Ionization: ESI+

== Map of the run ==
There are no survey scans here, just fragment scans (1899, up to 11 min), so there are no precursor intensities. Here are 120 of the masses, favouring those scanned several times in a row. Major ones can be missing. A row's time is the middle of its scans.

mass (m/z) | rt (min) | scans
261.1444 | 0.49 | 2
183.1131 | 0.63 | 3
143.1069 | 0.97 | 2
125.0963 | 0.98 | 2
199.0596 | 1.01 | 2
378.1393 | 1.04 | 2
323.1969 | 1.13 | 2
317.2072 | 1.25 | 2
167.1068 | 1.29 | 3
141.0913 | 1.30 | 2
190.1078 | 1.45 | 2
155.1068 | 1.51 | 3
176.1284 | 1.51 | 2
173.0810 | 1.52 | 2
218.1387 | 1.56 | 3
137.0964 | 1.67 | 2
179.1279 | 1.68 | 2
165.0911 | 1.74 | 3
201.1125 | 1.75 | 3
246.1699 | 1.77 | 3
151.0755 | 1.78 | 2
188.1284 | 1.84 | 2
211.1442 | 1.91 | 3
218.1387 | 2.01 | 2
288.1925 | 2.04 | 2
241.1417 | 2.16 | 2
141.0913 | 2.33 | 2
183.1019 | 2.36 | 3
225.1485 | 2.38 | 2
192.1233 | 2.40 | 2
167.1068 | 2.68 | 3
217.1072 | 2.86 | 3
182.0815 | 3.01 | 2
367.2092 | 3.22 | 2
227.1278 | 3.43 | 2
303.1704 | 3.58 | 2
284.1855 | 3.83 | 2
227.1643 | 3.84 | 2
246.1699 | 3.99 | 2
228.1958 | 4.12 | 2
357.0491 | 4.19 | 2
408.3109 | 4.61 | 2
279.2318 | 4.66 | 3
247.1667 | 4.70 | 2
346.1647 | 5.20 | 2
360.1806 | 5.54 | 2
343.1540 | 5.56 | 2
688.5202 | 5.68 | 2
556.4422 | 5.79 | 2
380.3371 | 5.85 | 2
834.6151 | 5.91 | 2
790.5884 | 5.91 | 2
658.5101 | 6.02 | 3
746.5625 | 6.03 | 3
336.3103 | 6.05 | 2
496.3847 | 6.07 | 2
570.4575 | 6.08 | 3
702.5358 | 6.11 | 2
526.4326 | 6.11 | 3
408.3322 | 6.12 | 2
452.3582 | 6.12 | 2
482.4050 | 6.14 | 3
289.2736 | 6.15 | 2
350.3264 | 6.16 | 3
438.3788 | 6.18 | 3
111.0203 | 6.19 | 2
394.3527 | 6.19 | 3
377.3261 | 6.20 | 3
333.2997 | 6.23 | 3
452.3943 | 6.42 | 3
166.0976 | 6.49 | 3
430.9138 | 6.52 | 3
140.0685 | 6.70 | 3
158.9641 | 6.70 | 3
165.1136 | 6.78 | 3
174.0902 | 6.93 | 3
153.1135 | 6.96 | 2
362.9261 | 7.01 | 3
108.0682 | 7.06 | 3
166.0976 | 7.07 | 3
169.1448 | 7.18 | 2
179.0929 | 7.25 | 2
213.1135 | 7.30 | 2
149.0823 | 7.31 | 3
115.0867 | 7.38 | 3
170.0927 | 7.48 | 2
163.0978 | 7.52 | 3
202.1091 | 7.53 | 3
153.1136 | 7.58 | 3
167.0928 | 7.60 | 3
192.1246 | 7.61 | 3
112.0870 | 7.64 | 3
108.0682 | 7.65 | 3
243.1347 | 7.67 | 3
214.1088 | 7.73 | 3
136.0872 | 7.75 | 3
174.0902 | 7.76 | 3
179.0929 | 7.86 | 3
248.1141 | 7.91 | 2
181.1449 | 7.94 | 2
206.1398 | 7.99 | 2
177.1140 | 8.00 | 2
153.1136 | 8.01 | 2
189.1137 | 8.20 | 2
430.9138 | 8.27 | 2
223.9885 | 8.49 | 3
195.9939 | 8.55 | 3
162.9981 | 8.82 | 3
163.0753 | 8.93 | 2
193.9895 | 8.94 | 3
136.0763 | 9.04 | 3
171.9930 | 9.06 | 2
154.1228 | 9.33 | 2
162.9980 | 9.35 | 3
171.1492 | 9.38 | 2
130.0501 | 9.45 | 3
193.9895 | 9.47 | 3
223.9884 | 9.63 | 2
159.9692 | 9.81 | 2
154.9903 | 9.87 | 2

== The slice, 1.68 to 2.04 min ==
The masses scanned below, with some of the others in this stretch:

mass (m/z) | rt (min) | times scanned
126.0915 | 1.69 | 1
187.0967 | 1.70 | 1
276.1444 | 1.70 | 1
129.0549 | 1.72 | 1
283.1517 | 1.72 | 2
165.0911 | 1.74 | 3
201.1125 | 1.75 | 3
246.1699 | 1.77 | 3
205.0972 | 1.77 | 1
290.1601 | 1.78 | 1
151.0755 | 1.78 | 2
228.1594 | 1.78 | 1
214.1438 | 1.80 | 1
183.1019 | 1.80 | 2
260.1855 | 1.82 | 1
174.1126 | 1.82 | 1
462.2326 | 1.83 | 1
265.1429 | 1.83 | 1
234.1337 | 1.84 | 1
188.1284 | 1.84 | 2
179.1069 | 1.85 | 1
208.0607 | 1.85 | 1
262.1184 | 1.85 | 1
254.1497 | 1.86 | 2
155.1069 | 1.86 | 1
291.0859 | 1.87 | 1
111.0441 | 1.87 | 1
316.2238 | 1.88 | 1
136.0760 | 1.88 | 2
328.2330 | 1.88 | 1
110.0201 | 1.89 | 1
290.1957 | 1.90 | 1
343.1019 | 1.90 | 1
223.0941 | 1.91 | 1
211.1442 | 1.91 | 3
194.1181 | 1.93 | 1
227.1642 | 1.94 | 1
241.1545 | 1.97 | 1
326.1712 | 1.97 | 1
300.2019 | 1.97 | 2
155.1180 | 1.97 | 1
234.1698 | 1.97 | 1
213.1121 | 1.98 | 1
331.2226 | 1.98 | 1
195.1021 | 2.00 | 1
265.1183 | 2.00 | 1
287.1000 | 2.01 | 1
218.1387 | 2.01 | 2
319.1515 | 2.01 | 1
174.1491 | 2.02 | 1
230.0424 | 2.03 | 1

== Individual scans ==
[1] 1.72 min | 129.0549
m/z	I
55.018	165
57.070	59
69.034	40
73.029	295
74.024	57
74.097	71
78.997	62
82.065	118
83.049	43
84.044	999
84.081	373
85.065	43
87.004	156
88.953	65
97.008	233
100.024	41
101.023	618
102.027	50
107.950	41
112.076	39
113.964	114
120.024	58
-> Mass differences fit C2H4 to 101.023. Low-mass fragments fit 101.023 C4H5O3+, 84.044 C4H6NO+, 74.024 C2H4NO2+, 73.029 C3H5O2+, 57.070 C4H9+, 55.018 C3H3O+. Commonly read as 84.044 (glutamate or glutamine fragment), though other structures fit.

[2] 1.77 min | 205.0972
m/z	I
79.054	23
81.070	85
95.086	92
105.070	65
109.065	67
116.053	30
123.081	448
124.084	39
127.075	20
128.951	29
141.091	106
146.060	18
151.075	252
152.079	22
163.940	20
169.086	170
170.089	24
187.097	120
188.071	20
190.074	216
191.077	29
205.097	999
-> C11H13N2O2+; most likely C11H12N2O2 as [M+H]+. No structure assigned. Confidence 0.75.
Peak assignments: m/z 79.054 C6H7+ | m/z 81.070 C6H9+ | m/z 95.086 C7H11+ | m/z 105.070 C8H9+ | m/z 109.065 C7H9O+ loss of C4H4N2O | m/z 123.081 C8H11O+ loss of C3H2N2O | m/z 127.075 C7H11O2+ loss of C4H2N2 | m/z 146.060 C9H8NO+ loss of C2H5NO | m/z 151.075 C9H11O2+ loss of C2H2N2 | m/z 188.071 C11H10NO2+ loss of NH3 | m/z 190.074 C10H10N2O2+• | m/z 205.097 C11H13N2O2+ (precursor)

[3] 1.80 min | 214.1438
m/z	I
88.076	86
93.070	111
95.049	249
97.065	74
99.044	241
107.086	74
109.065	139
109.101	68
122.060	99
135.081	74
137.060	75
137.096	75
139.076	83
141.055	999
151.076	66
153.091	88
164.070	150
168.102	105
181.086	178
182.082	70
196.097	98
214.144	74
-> C11H20NO3+; most likely C11H16O3 as [M+NH4]+. No structure assigned. Confidence 0.75.
Peak assignments: m/z 93.070 C7H9+ | m/z 95.049 C6H7O+ | m/z 97.065 C6H9O+ | m/z 99.044 C5H7O2+ | m/z 107.086 C8H11+ | m/z 109.065 C7H9O+ | m/z 109.101 C8H13+ | m/z 135.081 C9H11O+ | m/z 137.060 C8H9O2+ | m/z 137.096 C9H13O+ loss of C2H7NO2 | m/z 139.076 C8H11O2+ loss of C3H9NO | m/z 141.055 C7H9O3+ loss of C4H11N | m/z 151.076 C9H11O2+ | m/z 153.091 C9H13O2+ loss of C2H7NO | m/z 168.102 C9H14NO2+ loss of C2H6O | m/z 214.144 C11H20NO3+ (precursor)

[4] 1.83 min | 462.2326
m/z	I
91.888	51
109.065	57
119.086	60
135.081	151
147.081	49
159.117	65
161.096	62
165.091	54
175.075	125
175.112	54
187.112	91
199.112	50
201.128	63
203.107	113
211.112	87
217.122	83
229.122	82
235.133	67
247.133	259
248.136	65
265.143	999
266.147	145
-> C21H36NO10+; most likely C21H32O10 as [M+NH4]+. No structure assigned. Confidence 0.97. Class: Prenol lipids.
Chance of each structure for C21H32O10 [M+NH4]+: dihydrophaseic acid 4-O-glucoside, CC(C=CC1(O)C2(C)COC1(C)CC(OC1OC(CO)C(O)C(O)C1O)C2)=CC(=O)O: 0.27 | CC1C2(OC3OC(CO)C(O)C(O)C3O)CC34CC(=O)OC3(CC(O)C4C)C1(C)CO2: 0.05 | not listed: 0.68
Peak assignments: m/z 109.065 C7H9O+ | m/z 119.086 C9H11+ | m/z 135.081 C9H11O+ | m/z 147.081 C10H11O+ | m/z 159.117 C12H15+ | m/z 161.096 C11H13O+ | m/z 165.091 C10H13O2+ | m/z 175.075 C11H11O2+ | m/z 175.112 C12H15O+ | m/z 187.112 C13H15O+ | m/z 199.112 C14H15O+ | m/z 201.128 C14H17O+ | m/z 203.107 C13H15O2+ | m/z 211.112 C15H15O+ | m/z 217.122 C14H17O2+ | m/z 229.122 C15H17O2+ | m/z 235.133 C14H19O3+ | m/z 247.133 C15H19O3+ | m/z 265.143 C15H21O4+

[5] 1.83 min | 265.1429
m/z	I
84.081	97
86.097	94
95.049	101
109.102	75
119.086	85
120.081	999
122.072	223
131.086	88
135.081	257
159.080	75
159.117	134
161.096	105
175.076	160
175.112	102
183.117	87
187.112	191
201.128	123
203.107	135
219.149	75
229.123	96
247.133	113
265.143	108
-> Mass differences fit H2O to 247.133, CH2O2 + H2O to 201.128. Low-mass fragments fit 159.117 C12H15+, 135.081 C9H11O+, 131.086 C10H11+, 122.072 C6H8N3+, 120.081 C8H10N+, 119.086 C9H11+, 109.102 C8H13+, 95.049 C6H7O+, 86.097 C5H12N+, 84.081 C5H10N+. Commonly read as 120.081 (phenylalanine immonium), though other structures fit.

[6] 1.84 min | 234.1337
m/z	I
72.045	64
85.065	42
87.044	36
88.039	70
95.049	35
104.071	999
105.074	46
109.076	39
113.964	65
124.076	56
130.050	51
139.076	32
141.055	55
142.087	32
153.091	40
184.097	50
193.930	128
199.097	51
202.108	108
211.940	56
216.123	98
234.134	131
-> Tentatively Methyl pantothenate, COC(=O)CCNC(=O)C(O)C(C)(C)CO (C10H19NO5, [M+H]+). Confidence 0.54. Class: Carboxylic acids and derivatives.
Chance of each structure for C10H19NO5 [M+H]+: Methyl pantothenate, COC(=O)CCNC(=O)C(O)C(C)(C)CO: 0.54 | not listed: 0.46
Peak assignments: m/z 72.045 C3H6NO+ | m/z 85.065 C5H9O+ | m/z 88.039 C3H6NO2+ | m/z 104.071 C4H10NO2+ | m/z 124.076 C7H10NO+ | m/z 130.050 C5H8NO3+ | m/z 141.055 C7H9O3+ | m/z 184.097 C9H14NO3+ | m/z 199.097 C10H15O4+ loss of H2O + NH3 | m/z 202.108 C9H16NO4+ loss of CH4O | m/z 216.123 C10H18NO4+ loss of H2O | m/z 234.134 C10H20NO5+ (precursor)

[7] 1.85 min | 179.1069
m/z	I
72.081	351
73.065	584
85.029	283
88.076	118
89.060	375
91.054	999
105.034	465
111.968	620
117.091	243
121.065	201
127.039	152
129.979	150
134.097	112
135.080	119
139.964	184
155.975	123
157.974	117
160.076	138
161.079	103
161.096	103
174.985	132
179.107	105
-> C11H15O2+; most likely C11H14O2 as [M+H]+. No structure assigned. Confidence 0.90.
Peak assignments: m/z 73.065 C4H9O+ | m/z 85.029 C4H5O2+ loss of C7H10 | m/z 91.054 C7H7+ loss of C4H8O2 | m/z 105.034 C7H5O+ loss of C4H10O | m/z 121.065 C8H9O+ loss of C3H6O | m/z 135.080 C9H11O+ loss of C2H4O | m/z 161.096 C11H13O+ loss of H2O | m/z 179.107 C11H15O2+ (precursor)

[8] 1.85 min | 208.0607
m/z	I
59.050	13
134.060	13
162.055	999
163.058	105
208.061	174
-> C10H10NO4+; most likely C10H9NO4 as [M+H]+. No structure assigned. Confidence 0.97.
Peak assignments: m/z 162.055 C9H8NO2+ loss of CH2O2 | m/z 208.061 C10H10NO4+ (precursor)

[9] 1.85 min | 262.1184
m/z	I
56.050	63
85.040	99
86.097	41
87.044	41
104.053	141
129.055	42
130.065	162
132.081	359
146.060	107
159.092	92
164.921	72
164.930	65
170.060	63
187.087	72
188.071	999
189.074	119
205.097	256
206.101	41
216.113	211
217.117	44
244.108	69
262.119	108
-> [M+H]+ of C13H15N3O3; probably Glycyl-tryptophan, NCC(=O)NC(Cc1c[nH]c2ccccc12)C(=O)O or a near isomer. Confidence 0.70. Class: Carboxylic acids and derivatives.
Peak assignments: m/z 56.050 C3H6N+ | m/z 85.040 C3H5N2O+ | m/z 86.097 C5H12N+ | m/z 87.044 C4H7O2+ | m/z 129.055 C6H9O3+ | m/z 130.065 C9H8N+ | m/z 132.081 C9H10N+ | m/z 146.060 C9H8NO+ | m/z 159.092 C10H11N2+ | m/z 170.060 C11H8NO+ loss of C2H8N2O2 | m/z 187.087 C11H11N2O+ loss of C2H5NO2 | m/z 188.071 C11H10NO2+ loss of C2H6N2O | m/z 205.097 C11H13N2O2+ loss of C2H3NO | m/z 216.113 C12H14N3O+ loss of CH2O2 | m/z 244.108 C13H14N3O2+ loss of H2O | m/z 262.119 C13H16N3O3+ (precursor)

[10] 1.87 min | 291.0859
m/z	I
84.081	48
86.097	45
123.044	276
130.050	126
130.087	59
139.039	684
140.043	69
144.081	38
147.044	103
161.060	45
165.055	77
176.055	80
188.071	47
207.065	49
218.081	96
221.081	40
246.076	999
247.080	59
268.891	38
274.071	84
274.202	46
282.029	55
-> Best ion formula, uncertain: C15H15O6+.

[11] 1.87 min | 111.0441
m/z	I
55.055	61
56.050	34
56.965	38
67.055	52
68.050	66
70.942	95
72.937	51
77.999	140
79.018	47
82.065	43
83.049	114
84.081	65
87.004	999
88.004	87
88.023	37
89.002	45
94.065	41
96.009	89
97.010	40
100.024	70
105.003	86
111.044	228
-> C6H7O2+; most likely C6H6O2 as [M+H]+. No structure assigned. Some main peaks are unassigned, so the spectrum may be mixed.

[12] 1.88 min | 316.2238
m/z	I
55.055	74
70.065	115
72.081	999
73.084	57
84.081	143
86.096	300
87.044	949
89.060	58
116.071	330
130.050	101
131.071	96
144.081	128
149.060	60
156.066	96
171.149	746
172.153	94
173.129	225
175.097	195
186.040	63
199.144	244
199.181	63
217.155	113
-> [M+H]+ of C15H29N3O4; a weak lead is CC(C)C(N)C(=O)NC(C(=O)NC(C(=O)O)C(C)C)C(C)C or something close to it. Confidence 0.66. Class: Polypeptides.
Peak assignments: m/z 55.055 C4H7+ | m/z 70.065 C4H8N+ | m/z 72.081 C4H10N+ | m/z 84.081 C5H10N+ | m/z 86.096 C5H12N+ | m/z 87.044 C4H7O2+ | m/z 116.071 C5H10NO2+ | m/z 130.050 C5H8NO3+ | m/z 131.071 C6H11O3+ | m/z 144.081 C10H10N+ | m/z 149.060 C9H9O2+ | m/z 156.066 C7H10NO3+ | m/z 171.149 C9H19N2O+ | m/z 173.129 C8H17N2O2+ | m/z 175.097 C8H15O4+ | m/z 199.144 C10H19N2O2+ | m/z 199.181 C11H23N2O+ | m/z 217.155 C10H21N2O3+ loss of C5H9NO

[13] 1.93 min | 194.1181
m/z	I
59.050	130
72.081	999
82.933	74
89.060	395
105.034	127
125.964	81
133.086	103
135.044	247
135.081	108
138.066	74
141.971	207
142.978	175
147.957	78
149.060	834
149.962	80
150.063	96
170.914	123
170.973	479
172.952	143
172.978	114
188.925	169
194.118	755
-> C11H16NO2+; most likely C11H15NO2 as [M+H]+. No structure assigned. Confidence 0.92. Class: Benzene and substituted derivatives.
Chance of each structure for C11H15NO2 [M+H]+: 2-(Dimethylamino)ethyl benzoate, CN(C)CCOC(=O)c1ccccc1: 0.40 | not listed: 0.60
Peak assignments: m/z 59.050 C3H7O+ | m/z 72.081 C4H10N+ | m/z 105.034 C7H5O+ loss of C4H11NO | m/z 135.044 C8H7O2+ loss of C3H9N | m/z 135.081 C9H11O+ loss of C2H5NO | m/z 149.060 C9H9O2+ loss of C2H7N | m/z 194.118 C11H16NO2+ (precursor)

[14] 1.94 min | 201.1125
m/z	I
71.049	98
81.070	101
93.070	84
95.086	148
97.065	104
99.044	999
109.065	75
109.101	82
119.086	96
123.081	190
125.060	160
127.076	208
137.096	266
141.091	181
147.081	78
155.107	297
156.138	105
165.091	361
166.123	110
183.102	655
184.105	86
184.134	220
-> The ion is C10H17O4+. Confidence 1.00.
Peak assignments: m/z 71.049 C4H7O+ | m/z 81.070 C6H9+ | m/z 93.070 C7H9+ | m/z 95.086 C7H11+ | m/z 97.065 C6H9O+ | m/z 99.044 C5H7O2+ | m/z 109.065 C7H9O+ loss of C3H8O3 | m/z 109.101 C8H13+ loss of C2H4O4 | m/z 119.086 C9H11+ | m/z 123.081 C8H11O+ loss of C2H6O3 | m/z 125.060 C7H9O2+ loss of C3H8O2 | m/z 127.076 C7H11O2+ loss of C3H6O2 | m/z 137.096 C9H13O+ loss of CH2O2 + H2O | m/z 141.091 C8H13O2+ loss of C2H4O2 | m/z 147.081 C10H11O+ loss of 3 H2O | m/z 155.107 C9H15O2+ loss of CH2O2 | m/z 165.091 C10H13O2+ loss of 2 H2O | m/z 183.102 C10H15O3+ loss of H2O

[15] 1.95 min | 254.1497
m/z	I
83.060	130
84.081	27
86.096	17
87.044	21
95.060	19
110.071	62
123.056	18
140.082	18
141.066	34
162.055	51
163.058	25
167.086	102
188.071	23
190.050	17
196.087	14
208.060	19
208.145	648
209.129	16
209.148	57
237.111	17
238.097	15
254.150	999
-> Best ion formula, uncertain: C12H20N3O3+. The call may need more than this one scan. Confidence 0.70.
Peak assignments: m/z 83.060 C4H7N2+ | m/z 84.081 C5H10N+ | m/z 110.071 C5H8N3+ | m/z 141.066 C6H9N2O2+ | m/z 162.055 C9H8NO2+ | m/z 208.145 C11H18N3O+ loss of CH2O2 | m/z 254.150 C12H20N3O3+ (precursor)

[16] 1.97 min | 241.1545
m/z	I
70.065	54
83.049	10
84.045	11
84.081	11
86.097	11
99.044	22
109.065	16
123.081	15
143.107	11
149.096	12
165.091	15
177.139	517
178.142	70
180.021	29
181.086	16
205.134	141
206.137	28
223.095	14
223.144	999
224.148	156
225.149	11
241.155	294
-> The ion is C12H21N2O3+. Confidence 0.99.
Peak assignments: m/z 70.065 C4H8N+ | m/z 177.139 C11H17N2+ loss of CH2O2 + H2O | m/z 205.134 C12H17N2O+ loss of 2 H2O | m/z 223.144 C12H19N2O2+ loss of H2O | m/z 241.155 C12H21N2O3+ (precursor)

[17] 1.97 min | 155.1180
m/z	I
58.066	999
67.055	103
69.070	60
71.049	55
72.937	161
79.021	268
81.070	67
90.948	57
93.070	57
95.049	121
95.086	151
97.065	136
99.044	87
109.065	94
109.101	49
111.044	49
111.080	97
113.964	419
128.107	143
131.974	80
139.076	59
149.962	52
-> Best ion formula, uncertain: C8H15N2O+. Confidence 0.76.
Peak assignments: m/z 58.066 C3H8N+ loss of C5H7NO | m/z 67.055 C5H7+ loss of C3H8N2O | m/z 69.070 C5H9+ loss of C3H6N2O | m/z 71.049 C4H7O+ loss of C4H8N2 | m/z 81.070 C6H9+ loss of C2H6N2O | m/z 93.070 C7H9+ loss of CH6N2O | m/z 95.049 C6H7O+ loss of C2H8N2 | m/z 95.086 C7H11+ loss of CH4N2O | m/z 97.065 C6H9O+ loss of C2H6N2 | m/z 109.065 C7H9O+ loss of CH6N2 | m/z 111.080 C7H11O+ loss of CH4N2 | m/z 128.107 C7H14NO+ loss of HCN

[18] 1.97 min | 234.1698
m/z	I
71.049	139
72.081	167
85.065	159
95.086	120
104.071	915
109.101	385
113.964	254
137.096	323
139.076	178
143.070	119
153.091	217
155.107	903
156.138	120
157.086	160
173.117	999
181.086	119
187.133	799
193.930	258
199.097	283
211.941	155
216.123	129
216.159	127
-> The ion is C11H24NO4+. Confidence 0.97.
Peak assignments: m/z 71.049 C4H7O+ | m/z 85.065 C5H9O+ | m/z 95.086 C7H11+ | m/z 109.101 C8H13+ | m/z 137.096 C9H13O+ | m/z 139.076 C8H11O2+ | m/z 153.091 C9H13O2+ | m/z 155.107 C9H15O2+ | m/z 156.138 C9H18NO+ loss of C2H6O3 | m/z 157.086 C8H13O3+ | m/z 173.117 C9H17O3+ loss of C2H7NO | m/z 187.133 C10H19O3+ loss of CH5NO | m/z 216.159 C11H22NO3+ loss of H2O

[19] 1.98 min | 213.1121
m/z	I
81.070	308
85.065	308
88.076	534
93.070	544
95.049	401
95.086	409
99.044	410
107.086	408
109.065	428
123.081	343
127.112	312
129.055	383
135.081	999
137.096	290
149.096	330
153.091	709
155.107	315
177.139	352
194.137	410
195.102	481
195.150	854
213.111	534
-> Mass differences fit H2O to 195.102, C2H4O2 to 153.091, CH2O2 + H2O to 149.096, C3H2O3 to 127.112. Low-mass fragments fit 155.107 C9H15O2+, 153.091 C9H13O2+, 149.096 C10H13O+, 137.096 C9H13O+, 135.081 C9H11O+, 129.055 C6H9O3+, 127.112 C8H15O+, 123.081 C8H11O+, 109.065 C7H9O+, 107.086 C8H11+, 99.044 C5H7O2+, 95.086 C7H11+, 95.049 C6H7O+, 93.070 C7H9+, 88.076 C4H10NO+, 85.065 C5H9O+, 81.070 C6H9+.

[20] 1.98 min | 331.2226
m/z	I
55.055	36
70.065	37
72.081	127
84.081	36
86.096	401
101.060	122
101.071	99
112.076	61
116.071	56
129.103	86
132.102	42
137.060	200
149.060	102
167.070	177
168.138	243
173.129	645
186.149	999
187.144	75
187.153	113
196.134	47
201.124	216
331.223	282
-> C16H31N2O5+; most likely C16H30N2O5 as [M+H]+. No structure assigned. Confidence 0.93. Class: Carboxylic acids and derivatives.
Peak assignments: m/z 72.081 C4H10N+ | m/z 86.096 C5H12N+ | m/z 101.060 C5H9O2+ | m/z 101.071 C4H9N2O+ | m/z 112.076 C6H10NO+ | m/z 116.071 C5H10NO2+ | m/z 129.103 C6H13N2O+ | m/z 132.102 C6H14NO2+ | m/z 137.060 C8H9O2+ | m/z 149.060 C9H9O2+ | m/z 167.070 C9H11O3+ | m/z 168.138 C10H18NO+ | m/z 173.129 C8H17N2O2+ | m/z 186.149 C10H20NO2+ | m/z 187.144 C9H19N2O2+ | m/z 196.134 C11H18NO2+ | m/z 201.124 C9H17N2O3+ | m/z 331.223 C16H31N2O5+ (precursor)

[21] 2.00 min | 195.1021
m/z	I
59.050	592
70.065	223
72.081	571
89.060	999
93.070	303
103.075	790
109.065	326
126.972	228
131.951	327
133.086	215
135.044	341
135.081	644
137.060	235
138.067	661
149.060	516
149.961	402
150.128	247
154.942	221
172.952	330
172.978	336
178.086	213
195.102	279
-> Mass differences fit C2H6O to 149.060, C2H4O2 to 135.081. Low-mass fragments fit 138.067 C6H8N3O+, 137.060 C8H9O2+, 135.081 C9H11O+, 109.065 C7H9O+, 103.075 C5H11O2+, 93.070 C7H9+, 89.060 C4H9O2+, 72.081 C4H10N+, 70.065 C4H8N+, 59.050 C3H7O+. Commonly read as 89.060 (polyethylene glycol unit), 70.065 (proline immonium), though other structures fit.

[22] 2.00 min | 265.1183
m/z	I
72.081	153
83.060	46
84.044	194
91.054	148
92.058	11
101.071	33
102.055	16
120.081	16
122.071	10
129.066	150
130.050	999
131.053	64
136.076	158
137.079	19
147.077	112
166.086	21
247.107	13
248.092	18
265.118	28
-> [M+H]+, C13H16N2O4, O=C(O)C(CCC(N)=O)NC(=O)Cc1ccccc1, Phenylacetylglutamine [level 2]. Compound class: Organic acids and derivatives / Carboxylic acids and derivatives.
Peak assignments: m/z 83.060 C4H7N2+ | m/z 84.044 C4H6NO+ | m/z 91.054 C7H7+ benzyl/tropylium | m/z 101.071 C4H9N2O+ | m/z 102.055 C4H8NO2+ | m/z 129.066 C5H9N2O2+ | m/z 130.050 C5H8NO3+ (*C(CCC(N)=O)C(=O)O) | m/z 136.076 C8H10NO+ (*NC(=O)Cc1ccccc1) | m/z 147.077 C5H11N2O3+ (*NC(CCC(N)=O)C(=O)O) | m/z 248.092 C13H14NO4+ loss of NH3 | m/z 265.118 C13H17N2O4+ (precursor)

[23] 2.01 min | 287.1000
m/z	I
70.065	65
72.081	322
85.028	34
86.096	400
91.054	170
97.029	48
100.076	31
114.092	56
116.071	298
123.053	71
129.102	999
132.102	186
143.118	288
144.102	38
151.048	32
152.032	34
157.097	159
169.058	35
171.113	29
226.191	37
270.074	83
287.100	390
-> Comes out with scan 22, and the two masses fit one molecule, C13H16N2O4, as [M+H]+ there and [M+Na]+ here. Tentatively Phenylacetylglutamine, NC(=O)CCC(NC(=O)Cc1ccccc1)C(=O)O (C13H16N2O4, [M+Na]+). Confidence 0.64. Class: Carboxylic acids and derivatives.
Chance of each structure for C13H16N2O4 [M+Na]+: Phenylacetylglutamine, NC(=O)CCC(NC(=O)Cc1ccccc1)C(=O)O: 0.64 | not listed: 0.36
Peak assignments: m/z 70.065 C4H8N+ | m/z 72.081 C4H10N+ | m/z 86.096 C5H12N+ | m/z 91.054 C7H7+ | m/z 97.029 C5H5O2+ | m/z 114.092 C6H12NO+ | m/z 116.071 C5H10NO2+ | m/z 123.053 C4H8N2NaO+ | m/z 129.102 C6H13N2O+ | m/z 157.097 C7H13N2O2+ | m/z 270.074 C13H13NNaO4+ loss of NH3 | m/z 287.100 C13H16N2NaO4+ (precursor)

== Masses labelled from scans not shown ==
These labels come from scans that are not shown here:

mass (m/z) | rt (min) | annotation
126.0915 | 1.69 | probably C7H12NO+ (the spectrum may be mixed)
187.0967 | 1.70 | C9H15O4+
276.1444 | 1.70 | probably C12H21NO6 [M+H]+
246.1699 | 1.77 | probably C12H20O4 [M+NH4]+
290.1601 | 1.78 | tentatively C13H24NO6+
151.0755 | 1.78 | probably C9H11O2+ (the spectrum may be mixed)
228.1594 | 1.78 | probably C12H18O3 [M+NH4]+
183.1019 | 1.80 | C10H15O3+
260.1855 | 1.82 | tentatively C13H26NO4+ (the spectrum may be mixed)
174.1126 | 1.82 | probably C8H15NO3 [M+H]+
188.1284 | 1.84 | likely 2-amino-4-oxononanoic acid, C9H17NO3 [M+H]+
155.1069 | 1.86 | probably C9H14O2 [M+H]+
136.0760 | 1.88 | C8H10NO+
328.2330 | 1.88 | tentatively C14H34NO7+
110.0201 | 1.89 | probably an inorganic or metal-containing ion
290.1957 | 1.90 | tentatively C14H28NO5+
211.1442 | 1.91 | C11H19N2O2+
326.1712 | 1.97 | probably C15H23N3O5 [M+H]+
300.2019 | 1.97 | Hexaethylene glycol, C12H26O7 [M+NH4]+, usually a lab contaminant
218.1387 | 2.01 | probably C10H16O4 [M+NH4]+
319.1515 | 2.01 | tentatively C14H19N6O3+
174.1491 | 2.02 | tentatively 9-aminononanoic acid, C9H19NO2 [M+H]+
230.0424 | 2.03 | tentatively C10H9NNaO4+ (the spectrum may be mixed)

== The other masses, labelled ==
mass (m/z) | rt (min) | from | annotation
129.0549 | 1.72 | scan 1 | no label
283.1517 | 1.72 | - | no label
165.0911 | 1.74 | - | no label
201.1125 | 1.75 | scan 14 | C10H17O4+
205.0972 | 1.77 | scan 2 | probably C11H12N2O2 [M+H]+
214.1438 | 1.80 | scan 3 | probably C11H16O3 [M+NH4]+
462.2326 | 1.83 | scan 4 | probably C21H32O10 [M+NH4]+
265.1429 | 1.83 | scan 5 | no label
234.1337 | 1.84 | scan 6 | tentatively Methyl pantothenate, C10H19NO5 [M+H]+
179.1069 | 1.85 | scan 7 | probably C11H14O2 [M+H]+
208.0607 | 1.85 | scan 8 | probably C10H9NO4 [M+H]+
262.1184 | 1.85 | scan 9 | likely Glycyl-tryptophan or an isomer, C13H15N3O3 [M+H]+
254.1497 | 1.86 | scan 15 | tentatively C12H20N3O3+
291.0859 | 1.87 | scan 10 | tentatively C15H15O6+
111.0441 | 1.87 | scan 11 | probably C6H6O2 [M+H]+ (the spectrum may be mixed)
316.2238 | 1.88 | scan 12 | tentatively CC(C)C(N)C(=O)NC(C(=O)NC(C(=O)O)C(C)C)C(C)C or an isomer, C15H29N3O4 [M+H]+
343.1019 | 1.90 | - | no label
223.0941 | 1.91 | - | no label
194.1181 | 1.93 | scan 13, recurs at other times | probably C11H15NO2 [M+H]+ (perhaps background, or a peak's tail)
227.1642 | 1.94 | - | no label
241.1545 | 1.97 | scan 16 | C12H21N2O3+
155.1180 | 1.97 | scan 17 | tentatively C8H15N2O+
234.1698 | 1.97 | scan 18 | C11H24NO4+
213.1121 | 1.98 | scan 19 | no label
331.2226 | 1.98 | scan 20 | probably C16H30N2O5 [M+H]+
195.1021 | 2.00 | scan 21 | no label
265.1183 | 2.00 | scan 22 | putatively Phenylacetylglutamine, C13H16N2O4 [M+H]+
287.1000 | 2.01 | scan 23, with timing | probably [M+Na]+ of the molecule that gives 265.1183 (putatively Phenylacetylglutamine)

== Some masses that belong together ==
- At 2.00 min, 2 masses probably come from one molecule, putatively Phenylacetylglutamine (C13H16N2O4): 265.1183 [M+H]+ and 287.1000 [M+Na]+.